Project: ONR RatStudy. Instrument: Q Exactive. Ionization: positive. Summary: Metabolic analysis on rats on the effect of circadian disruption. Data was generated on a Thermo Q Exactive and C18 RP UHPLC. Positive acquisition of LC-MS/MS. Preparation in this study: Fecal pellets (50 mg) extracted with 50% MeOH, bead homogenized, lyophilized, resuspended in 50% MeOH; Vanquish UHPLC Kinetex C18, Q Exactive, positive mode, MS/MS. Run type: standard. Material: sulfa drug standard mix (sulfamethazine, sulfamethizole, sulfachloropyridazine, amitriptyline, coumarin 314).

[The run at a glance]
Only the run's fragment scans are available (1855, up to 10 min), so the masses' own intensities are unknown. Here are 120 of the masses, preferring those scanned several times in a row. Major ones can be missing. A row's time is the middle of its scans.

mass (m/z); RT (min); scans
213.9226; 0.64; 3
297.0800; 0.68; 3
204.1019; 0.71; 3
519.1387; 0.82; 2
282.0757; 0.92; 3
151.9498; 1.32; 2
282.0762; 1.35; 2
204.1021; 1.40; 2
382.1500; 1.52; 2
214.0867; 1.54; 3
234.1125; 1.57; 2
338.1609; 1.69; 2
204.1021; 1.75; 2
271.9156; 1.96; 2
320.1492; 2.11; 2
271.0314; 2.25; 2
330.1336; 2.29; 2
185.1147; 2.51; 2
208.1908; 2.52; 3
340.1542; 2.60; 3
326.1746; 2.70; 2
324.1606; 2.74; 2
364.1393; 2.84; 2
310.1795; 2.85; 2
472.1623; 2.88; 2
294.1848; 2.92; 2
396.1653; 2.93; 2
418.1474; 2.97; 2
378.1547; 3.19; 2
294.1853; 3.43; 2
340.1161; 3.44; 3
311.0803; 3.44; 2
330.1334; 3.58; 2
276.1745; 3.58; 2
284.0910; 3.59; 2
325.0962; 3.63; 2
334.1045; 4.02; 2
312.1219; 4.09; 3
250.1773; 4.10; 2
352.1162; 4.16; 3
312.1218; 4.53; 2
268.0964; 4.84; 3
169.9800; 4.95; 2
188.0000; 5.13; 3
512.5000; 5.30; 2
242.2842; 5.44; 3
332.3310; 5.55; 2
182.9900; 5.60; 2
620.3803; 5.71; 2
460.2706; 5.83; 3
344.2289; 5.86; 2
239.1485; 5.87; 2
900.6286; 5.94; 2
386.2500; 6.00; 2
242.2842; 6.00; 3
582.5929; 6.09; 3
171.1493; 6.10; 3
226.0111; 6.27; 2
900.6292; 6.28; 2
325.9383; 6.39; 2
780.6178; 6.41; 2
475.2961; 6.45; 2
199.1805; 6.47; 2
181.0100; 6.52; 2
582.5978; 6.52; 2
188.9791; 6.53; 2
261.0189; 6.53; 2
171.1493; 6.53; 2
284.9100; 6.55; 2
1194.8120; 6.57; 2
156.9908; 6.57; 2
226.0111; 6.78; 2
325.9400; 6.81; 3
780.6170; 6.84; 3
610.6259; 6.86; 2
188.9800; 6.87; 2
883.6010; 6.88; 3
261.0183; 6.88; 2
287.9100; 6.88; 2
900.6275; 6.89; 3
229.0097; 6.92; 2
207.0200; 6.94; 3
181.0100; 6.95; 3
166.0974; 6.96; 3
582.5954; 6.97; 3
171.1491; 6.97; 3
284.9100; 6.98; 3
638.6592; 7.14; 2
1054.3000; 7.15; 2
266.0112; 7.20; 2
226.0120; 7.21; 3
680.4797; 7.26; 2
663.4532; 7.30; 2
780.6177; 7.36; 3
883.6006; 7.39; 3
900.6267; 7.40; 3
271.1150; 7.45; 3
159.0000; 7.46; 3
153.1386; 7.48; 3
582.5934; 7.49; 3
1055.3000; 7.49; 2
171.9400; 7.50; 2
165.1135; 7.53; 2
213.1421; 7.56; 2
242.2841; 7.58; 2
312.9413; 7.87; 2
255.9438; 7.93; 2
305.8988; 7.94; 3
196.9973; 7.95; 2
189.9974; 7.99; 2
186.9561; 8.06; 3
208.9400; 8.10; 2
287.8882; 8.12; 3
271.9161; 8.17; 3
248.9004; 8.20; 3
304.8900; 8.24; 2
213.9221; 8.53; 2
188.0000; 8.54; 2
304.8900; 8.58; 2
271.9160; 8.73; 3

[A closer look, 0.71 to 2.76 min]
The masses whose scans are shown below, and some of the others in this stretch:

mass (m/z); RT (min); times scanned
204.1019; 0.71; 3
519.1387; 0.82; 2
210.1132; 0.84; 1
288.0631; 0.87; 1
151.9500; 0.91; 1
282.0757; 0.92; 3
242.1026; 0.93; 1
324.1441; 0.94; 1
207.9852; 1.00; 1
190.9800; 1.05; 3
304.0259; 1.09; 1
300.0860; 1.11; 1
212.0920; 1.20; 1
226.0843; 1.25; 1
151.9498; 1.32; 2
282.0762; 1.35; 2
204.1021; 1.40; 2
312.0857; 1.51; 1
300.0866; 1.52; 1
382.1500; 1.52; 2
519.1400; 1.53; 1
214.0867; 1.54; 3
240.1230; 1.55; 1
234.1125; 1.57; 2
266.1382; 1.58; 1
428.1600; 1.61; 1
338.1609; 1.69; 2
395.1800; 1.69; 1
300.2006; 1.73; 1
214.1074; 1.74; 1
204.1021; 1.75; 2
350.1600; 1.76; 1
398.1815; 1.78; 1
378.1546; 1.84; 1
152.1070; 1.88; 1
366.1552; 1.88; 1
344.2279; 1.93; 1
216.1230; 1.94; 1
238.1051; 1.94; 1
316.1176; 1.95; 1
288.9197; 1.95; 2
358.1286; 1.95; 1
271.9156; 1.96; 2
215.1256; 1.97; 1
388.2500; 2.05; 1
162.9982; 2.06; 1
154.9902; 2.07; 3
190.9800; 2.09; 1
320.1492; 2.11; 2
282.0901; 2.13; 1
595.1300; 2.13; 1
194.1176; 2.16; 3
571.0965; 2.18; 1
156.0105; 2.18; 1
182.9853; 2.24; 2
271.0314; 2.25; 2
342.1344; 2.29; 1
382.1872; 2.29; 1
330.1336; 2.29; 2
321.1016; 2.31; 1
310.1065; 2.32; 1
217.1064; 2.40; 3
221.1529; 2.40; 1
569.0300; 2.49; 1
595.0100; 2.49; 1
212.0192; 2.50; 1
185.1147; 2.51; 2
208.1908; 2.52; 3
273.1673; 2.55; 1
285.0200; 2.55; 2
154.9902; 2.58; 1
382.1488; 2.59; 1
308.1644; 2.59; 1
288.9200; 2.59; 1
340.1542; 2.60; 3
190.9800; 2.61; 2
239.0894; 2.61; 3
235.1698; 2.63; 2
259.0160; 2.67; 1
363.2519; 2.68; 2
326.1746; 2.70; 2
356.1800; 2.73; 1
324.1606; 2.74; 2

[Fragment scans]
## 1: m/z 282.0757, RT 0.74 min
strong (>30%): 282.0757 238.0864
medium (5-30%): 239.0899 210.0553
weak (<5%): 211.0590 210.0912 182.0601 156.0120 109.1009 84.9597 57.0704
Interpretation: Ion C16H12NO4+, likely [M+H]+ of C16H11NO4; structure open.
Peaks:
  210.0553 C13H8NO2+ loss of C3H4O2
  210.0912 C14H12NO+ loss of C2O3
  238.0864 C15H12NO2+ loss of CO2
  282.0757 precursor

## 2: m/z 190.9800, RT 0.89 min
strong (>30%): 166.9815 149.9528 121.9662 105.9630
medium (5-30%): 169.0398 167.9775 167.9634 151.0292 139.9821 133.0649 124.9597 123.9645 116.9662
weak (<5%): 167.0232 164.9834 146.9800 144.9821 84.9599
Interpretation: Reads as inorganic or metal-containing ion.

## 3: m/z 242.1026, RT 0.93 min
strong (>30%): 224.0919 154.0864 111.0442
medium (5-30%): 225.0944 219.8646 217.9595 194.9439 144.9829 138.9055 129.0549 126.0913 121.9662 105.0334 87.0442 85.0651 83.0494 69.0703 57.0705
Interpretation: Ion C11H16NO5+, likely [M+H]+ of C11H15NO5; structure open.
Peaks:
  57.0705 C4H9+ loss of C7H7NO5
  69.0703 C5H9+ loss of C6H7NO5
  83.0494 C5H7O+ loss of C6H9NO4
  85.0651 C5H9O+ loss of C6H7NO4
  87.0442 C4H7O2+ loss of C7H9NO3
  105.0334 C7H5O+ loss of C4H11NO4
  111.0442 C6H7O2+ loss of C5H9NO3
  126.0913 C7H12NO+ loss of C4H4O4
  129.0549 C6H9O3+ loss of C5H7NO2
  154.0864 C8H12NO2+ loss of C3H4O3
  224.0919 C11H14NO4+ loss of H2O

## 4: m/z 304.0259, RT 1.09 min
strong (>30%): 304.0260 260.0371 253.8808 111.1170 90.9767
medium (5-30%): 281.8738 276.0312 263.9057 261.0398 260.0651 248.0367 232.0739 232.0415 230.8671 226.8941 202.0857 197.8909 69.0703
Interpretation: Neutral losses: CO to 276.0312, CO2 to 260.0371. Low-mass fragments fit 69.0703 C5H9+.

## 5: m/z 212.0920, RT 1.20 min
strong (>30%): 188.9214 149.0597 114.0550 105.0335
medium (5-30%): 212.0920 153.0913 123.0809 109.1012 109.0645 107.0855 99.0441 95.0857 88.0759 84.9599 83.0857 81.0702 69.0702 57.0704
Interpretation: Ion formula probably C10H14NO4+.
Peaks:
  57.0704 C4H9+ loss of C6H5NO4
  69.0702 C5H9+ loss of C5H5NO4
  81.0702 C6H9+ loss of C4H5NO4
  83.0857 C6H11+ loss of C4H3NO4
  88.0759 C4H10NO+ loss of C6H4O3
  95.0857 C7H11+ loss of C3H3NO4
  99.0441 C5H7O2+ loss of C5H7NO2
  105.0335 C7H5O+ loss of C3H9NO3
  107.0855 C8H11+ loss of C2H3NO4
  109.0645 C7H9O+ loss of C3H5NO3
  109.1012 C8H13+ loss of C2HNO4
  114.0550 C5H8NO2+ loss of C5H6O2
  123.0809 C8H11O+ loss of C2H3NO3
  149.0597 C9H9O2+ loss of CH5NO2
  153.0913 C9H13O2+ loss of CHNO2
  212.0920 precursor

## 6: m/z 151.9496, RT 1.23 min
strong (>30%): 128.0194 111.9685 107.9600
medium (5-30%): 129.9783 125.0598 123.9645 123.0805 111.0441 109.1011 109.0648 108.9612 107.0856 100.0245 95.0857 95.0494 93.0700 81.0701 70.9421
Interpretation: Neutral losses: CO2 to 107.9600.

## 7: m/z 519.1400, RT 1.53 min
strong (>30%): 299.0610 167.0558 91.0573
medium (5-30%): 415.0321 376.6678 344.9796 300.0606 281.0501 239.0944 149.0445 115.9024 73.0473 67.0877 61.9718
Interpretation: Reads as siloxane background ion.

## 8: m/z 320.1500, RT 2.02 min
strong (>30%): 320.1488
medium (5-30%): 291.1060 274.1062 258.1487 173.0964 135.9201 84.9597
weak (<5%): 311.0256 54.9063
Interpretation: Composition C17H22NO5+; not identified further. This scan alone may not settle the call.

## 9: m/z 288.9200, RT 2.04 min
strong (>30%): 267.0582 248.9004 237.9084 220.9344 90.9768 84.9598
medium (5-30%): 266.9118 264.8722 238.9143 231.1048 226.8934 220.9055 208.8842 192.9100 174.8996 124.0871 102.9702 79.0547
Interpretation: Reads as inorganic or metal-containing ion.

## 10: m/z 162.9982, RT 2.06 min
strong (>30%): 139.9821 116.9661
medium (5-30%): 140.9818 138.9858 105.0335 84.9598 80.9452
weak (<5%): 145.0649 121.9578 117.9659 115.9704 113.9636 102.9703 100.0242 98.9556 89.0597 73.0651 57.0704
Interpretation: Reads as inorganic or metal-containing ion.

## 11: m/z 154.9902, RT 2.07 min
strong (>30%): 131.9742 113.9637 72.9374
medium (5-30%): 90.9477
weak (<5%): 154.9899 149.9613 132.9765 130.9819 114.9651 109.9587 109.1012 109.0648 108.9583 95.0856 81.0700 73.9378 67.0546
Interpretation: Reads as inorganic or metal-containing ion.

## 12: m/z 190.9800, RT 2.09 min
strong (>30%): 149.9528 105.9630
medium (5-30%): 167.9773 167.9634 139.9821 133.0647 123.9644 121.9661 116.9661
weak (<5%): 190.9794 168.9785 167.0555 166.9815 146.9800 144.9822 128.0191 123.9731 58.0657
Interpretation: Reads as inorganic or metal-containing ion.

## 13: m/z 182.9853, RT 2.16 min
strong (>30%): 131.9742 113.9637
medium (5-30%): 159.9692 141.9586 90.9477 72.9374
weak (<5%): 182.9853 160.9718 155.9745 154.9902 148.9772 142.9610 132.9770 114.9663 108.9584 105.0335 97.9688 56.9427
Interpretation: Reads as inorganic or metal-containing ion.

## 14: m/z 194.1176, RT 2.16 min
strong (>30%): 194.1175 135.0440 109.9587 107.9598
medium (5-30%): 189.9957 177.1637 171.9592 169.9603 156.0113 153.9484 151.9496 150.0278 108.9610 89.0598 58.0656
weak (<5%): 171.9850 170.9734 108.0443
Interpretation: Ion C11H16NO2+, likely [M+H]+ of C11H15NO2; structure open.

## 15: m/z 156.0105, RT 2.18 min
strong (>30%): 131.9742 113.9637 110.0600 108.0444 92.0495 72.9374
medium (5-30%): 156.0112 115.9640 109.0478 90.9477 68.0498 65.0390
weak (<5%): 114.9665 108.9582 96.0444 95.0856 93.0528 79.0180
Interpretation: Ion C6H6NO2S+, likely [M+H]+ of C6H5NO2S; structure open.
Peaks:
  65.0390 C5H5+ loss of CHNO2S
  68.0498 C4H6N+ loss of C2O2S
  92.0495 C6H6N+ loss of O2S
  108.0444 C6H6NO+ loss of OS
  113.9637 C3NO2S+ loss of C3H6
  156.0112 precursor

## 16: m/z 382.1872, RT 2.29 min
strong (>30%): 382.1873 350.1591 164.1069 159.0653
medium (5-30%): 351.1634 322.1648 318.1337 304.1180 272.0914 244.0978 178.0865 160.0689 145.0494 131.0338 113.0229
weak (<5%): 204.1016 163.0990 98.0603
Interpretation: Neutral losses: CH4O to 350.1591, C2H4O2 to 322.1648. Formula candidates: C19H28NO7+, score 0.41.

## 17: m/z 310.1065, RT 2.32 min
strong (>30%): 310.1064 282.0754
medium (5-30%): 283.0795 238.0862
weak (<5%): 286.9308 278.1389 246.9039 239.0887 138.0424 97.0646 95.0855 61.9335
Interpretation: Ion C18H16NO4+, likely [M+H]+ of C18H15NO4; structure open.
Peaks:
  97.0646 C6H9O+
  238.0862 C15H12NO2+ loss of C3H4O2
  282.0754 C16H12NO4+ loss of C2H4
  310.1064 precursor
Chance of each structure for C18H15NO4 [M+H]+:
  0.12 ethyl 4-(1,3-dioxo-4H-isoquinolin-2-yl)benzoate, CCOC(=O)c1ccc(N2C(=O)Cc3ccccc3C2=O)cc1
  0.88 other

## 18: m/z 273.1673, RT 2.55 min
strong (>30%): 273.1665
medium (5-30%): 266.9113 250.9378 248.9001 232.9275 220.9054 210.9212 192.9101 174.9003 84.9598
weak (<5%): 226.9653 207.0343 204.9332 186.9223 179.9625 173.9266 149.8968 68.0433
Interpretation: Reads as inorganic or metal-containing ion.

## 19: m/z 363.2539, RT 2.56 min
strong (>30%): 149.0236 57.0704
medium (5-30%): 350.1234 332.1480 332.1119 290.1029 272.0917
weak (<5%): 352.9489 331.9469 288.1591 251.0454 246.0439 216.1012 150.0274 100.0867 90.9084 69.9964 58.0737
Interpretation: Ion formula probably C22H35O4+. This scan alone may not settle the call.
Peaks:
  57.0704 C4H9+
  149.0236 C8H5O3+
Chance of each structure for C22H34O4 [M+H]+:
  0.22 Diisoheptyl phthalate, CC(C)CCCCOC(=O)c1ccccc1C(=O)OCCCCC(C)C
  0.12 Diheptyl phthalate, CCCCCCCOC(=O)c1ccccc1C(=O)OCCCCCCC
  0.03 bis(4-methylhexyl) benzene-1,2-dicarboxylate, CCC(C)CCCOC(=O)c1ccccc1C(=O)OCCCC(C)CC
  0.63 other

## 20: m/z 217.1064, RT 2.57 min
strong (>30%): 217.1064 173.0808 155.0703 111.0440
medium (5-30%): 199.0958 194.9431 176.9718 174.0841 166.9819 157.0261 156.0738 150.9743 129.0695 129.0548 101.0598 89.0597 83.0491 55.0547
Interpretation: Ion formula probably C10H17O5+.
Peaks:
  55.0547 C4H7+ loss of C6H10O5
  83.0491 C5H7O+ loss of C5H10O4
  89.0597 C4H9O2+ loss of C6H8O3
  101.0598 C5H9O2+ loss of C5H8O3
  111.0440 C6H7O2+ loss of C4H10O3
  129.0548 C6H9O3+ loss of C4H8O2
  155.0703 C8H11O3+ loss of C2H6O2
  173.0808 C8H13O4+ loss of C2H4O
  199.0958 C10H15O4+ loss of H2O
  217.1064 precursor

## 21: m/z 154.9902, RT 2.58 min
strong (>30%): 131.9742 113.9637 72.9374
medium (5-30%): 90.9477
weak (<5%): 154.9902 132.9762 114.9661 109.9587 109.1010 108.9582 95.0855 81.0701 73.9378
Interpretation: Reads as inorganic or metal-containing ion.

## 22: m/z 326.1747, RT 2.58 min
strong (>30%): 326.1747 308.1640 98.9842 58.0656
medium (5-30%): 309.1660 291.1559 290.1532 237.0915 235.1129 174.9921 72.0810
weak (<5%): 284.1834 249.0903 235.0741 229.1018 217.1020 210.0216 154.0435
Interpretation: Ion C20H24NO3+, likely [M+H]+ of C20H23NO3; structure open.
Peaks:
  58.0656 C3H8N+
  72.0810 C4H10N+
  217.1020 C17H13+
  235.1129 C17H15O+ loss of C3H9NO2
  237.0915 C16H13O2+ loss of C4H11NO
  249.0903 C17H13O2+
  290.1532 C20H20NO+ loss of 2 H2O
  308.1640 C20H22NO2+ loss of H2O
  326.1747 precursor

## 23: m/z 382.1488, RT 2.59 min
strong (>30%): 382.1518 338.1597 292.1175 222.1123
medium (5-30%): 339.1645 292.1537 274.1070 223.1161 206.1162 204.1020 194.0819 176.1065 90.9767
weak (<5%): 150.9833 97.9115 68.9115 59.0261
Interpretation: Ion C18H24NO8+, likely [M+H]+ of C18H23NO8; structure open.
Peaks:
  176.1065 C11H14NO+
  194.0819 C10H12NO3+ loss of C8H12O5
  204.1020 C12H14NO2+ loss of C6H10O6
  206.1162 C12H16NO2+ loss of C6H8O6
  222.1123 C12H16NO3+ loss of C6H8O5
  274.1070 C15H16NO4+ loss of C3H8O4
  292.1175 C15H18NO5+ loss of C3H6O3
  292.1537 C16H22NO4+ loss of C2H2O4
  338.1597 C17H24NO6+ loss of CO2
  382.1518 precursor

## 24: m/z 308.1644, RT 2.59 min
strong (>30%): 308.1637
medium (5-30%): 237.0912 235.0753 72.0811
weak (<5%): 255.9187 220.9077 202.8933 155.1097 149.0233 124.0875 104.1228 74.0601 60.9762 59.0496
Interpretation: Ion formula probably C20H22NO2+.
Peaks:
  59.0496 C3H7O+
  72.0811 C4H10N+
  74.0601 C3H8NO+
  235.0753 C16H11O2+ loss of C4H11N
  237.0912 C16H13O2+ loss of C4H9N
  308.1637 precursor

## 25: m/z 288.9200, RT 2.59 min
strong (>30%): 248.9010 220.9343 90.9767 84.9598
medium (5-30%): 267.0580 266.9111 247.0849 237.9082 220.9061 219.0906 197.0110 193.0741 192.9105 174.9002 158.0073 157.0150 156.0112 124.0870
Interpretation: Reads as inorganic or metal-containing ion.

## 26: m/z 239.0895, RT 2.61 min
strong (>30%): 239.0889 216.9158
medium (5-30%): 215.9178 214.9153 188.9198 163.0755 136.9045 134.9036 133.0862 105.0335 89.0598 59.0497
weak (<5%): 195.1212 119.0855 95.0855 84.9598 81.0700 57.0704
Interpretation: Ion C10H16NaO5+, likely [M+Na]+ of C10H16O5; structure open. This scan alone may not settle the call.
Peaks:
  57.0704 C4H9+ loss of C6H7NaO5
  59.0497 C3H7O+ loss of C7H9NaO4
  81.0700 C6H9+ loss of C4H7NaO5
  89.0598 C4H9O2+ loss of C6H7NaO3
  95.0855 C7H11+ loss of C3H5NaO5
  105.0335 C7H5O+
  119.0855 C9H11+
  133.0862 C6H13O3+ loss of C4H3NaO2
  163.0755 C10H11O2+
  239.0889 precursor

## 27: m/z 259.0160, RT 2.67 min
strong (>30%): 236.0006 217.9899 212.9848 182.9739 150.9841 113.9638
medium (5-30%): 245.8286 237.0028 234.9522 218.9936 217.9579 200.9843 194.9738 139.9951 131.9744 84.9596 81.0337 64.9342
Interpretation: Reads as inorganic or metal-containing ion.

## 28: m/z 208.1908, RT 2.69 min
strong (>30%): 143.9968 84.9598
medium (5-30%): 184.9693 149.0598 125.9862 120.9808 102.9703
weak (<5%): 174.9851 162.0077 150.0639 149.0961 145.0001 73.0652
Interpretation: Ion formula probably C10H26NO3+. This spectrum alone may not be enough to confirm it. Some main peaks are unassigned, so the spectrum may be mixed.

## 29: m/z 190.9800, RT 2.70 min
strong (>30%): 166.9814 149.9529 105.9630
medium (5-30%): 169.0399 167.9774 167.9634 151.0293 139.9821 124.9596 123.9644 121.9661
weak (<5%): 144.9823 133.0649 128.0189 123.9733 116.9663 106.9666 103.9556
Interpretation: Reads as inorganic or metal-containing ion.

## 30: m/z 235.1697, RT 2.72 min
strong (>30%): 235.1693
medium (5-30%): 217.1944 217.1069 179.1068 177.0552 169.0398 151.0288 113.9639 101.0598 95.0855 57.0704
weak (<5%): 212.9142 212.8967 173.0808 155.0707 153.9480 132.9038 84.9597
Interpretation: Ion C15H23O2+, likely [M+H]+ of C15H22O2; structure open.

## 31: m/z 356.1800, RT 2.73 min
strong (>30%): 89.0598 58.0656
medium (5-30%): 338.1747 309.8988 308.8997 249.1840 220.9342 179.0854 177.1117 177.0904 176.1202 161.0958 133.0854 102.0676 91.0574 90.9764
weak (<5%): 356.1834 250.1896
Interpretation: Low-mass fragments fit 89.0598 C4H9O2+, 58.0656 C3H8N+. Commonly read as 89.0598 (polyethylene glycol unit), though other structures fit.

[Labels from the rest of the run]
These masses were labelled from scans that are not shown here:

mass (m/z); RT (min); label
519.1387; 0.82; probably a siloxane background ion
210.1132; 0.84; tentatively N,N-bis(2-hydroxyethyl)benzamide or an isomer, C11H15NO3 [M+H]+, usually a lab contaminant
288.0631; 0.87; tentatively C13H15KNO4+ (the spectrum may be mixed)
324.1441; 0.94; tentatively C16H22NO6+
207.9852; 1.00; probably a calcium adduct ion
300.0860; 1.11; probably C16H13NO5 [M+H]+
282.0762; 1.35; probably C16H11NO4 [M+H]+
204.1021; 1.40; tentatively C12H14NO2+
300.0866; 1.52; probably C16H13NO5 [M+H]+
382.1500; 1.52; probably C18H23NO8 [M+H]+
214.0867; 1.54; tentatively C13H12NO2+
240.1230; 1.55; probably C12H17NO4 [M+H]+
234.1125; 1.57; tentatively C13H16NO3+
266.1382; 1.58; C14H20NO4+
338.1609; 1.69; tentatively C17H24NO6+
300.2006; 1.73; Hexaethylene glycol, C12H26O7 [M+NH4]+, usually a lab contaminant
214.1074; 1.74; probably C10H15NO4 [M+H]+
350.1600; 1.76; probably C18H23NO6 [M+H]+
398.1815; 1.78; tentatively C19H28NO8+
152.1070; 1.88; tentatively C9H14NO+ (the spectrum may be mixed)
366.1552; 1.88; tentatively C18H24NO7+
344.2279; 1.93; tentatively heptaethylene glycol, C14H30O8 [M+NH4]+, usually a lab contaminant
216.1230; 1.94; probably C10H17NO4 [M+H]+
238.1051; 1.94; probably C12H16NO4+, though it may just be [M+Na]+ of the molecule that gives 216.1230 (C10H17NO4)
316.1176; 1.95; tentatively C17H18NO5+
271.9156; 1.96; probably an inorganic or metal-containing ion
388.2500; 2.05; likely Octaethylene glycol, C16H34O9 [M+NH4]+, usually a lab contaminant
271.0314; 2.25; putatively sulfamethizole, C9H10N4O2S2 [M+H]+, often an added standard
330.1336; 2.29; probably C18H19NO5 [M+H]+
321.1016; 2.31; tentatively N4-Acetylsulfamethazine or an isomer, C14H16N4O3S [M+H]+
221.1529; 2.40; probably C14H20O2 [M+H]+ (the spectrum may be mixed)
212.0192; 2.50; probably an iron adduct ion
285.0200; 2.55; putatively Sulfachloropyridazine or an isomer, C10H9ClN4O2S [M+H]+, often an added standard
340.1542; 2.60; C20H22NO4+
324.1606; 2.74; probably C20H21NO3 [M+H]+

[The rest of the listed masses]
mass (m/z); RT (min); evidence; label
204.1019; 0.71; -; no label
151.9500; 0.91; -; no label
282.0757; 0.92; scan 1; probably C16H11NO4 [M+H]+
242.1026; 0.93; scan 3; probably C11H15NO5 [M+H]+
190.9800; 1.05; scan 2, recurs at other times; probably an inorganic or metal-containing ion (perhaps background, or a peak's tail)
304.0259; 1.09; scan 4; no label
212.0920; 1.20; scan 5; tentatively C10H14NO4+
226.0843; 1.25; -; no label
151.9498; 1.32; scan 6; no label
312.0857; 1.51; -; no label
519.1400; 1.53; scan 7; probably a siloxane background ion
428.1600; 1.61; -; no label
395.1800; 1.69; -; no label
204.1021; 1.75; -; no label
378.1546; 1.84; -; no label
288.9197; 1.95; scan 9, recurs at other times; probably an inorganic or metal-containing ion (perhaps background, or a peak's tail)
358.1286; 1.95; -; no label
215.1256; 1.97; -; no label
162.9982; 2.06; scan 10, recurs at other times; probably an inorganic or metal-containing ion (perhaps background, or a peak's tail)
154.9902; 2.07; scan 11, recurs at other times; probably an inorganic or metal-containing ion (perhaps background, or a peak's tail)
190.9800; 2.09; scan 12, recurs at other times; probably an inorganic or metal-containing ion (perhaps background, or a peak's tail)
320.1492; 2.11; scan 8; probably C17H22NO5+
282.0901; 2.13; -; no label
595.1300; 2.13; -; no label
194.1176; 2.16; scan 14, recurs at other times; probably C11H15NO2 [M+H]+ (perhaps background, or a peak's tail)
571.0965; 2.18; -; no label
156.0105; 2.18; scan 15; probably C6H5NO2S [M+H]+
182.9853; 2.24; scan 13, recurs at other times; probably an inorganic or metal-containing ion (perhaps background, or a peak's tail)
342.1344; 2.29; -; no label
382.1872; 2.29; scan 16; no label
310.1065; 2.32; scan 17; probably C18H15NO4 [M+H]+
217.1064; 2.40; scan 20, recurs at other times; tentatively C10H17O5+ (perhaps background, or a peak's tail)
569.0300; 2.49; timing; probably [2M+H]+ of the molecule that gives 285.0200 (putatively Sulfachloropyridazine or an isomer), often an added standard
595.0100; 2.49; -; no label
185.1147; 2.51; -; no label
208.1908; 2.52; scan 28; tentatively C10H26NO3+ (the spectrum may be mixed)
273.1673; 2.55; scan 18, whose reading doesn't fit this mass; no label
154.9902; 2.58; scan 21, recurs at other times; probably an inorganic or metal-containing ion (perhaps background, or a peak's tail)
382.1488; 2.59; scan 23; probably C18H23NO8 [M+H]+
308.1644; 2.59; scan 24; tentatively C20H22NO2+
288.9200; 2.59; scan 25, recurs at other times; probably an inorganic or metal-containing ion (perhaps background, or a peak's tail)
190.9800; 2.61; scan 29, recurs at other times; probably an inorganic or metal-containing ion (perhaps background, or a peak's tail)
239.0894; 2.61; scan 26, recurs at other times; probably C10H16O5 [M+Na]+ (perhaps background, or a peak's tail)
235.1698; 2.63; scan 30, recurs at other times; probably C15H22O2 [M+H]+ (perhaps background, or a peak's tail)
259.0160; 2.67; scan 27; probably an inorganic or metal-containing ion
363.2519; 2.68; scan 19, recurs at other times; tentatively C22H35O4+ (perhaps background, or a peak's tail)
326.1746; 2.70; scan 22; probably C20H23NO3 [M+H]+
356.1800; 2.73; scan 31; no label

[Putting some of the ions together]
- At 2.55 min, 2 masses probably come from one molecule, putatively Sulfachloropyridazine or an isomer (C10H9ClN4O2S), often an added standard: 285.0200 [M+H]+ and 569.0300 [2M+H]+.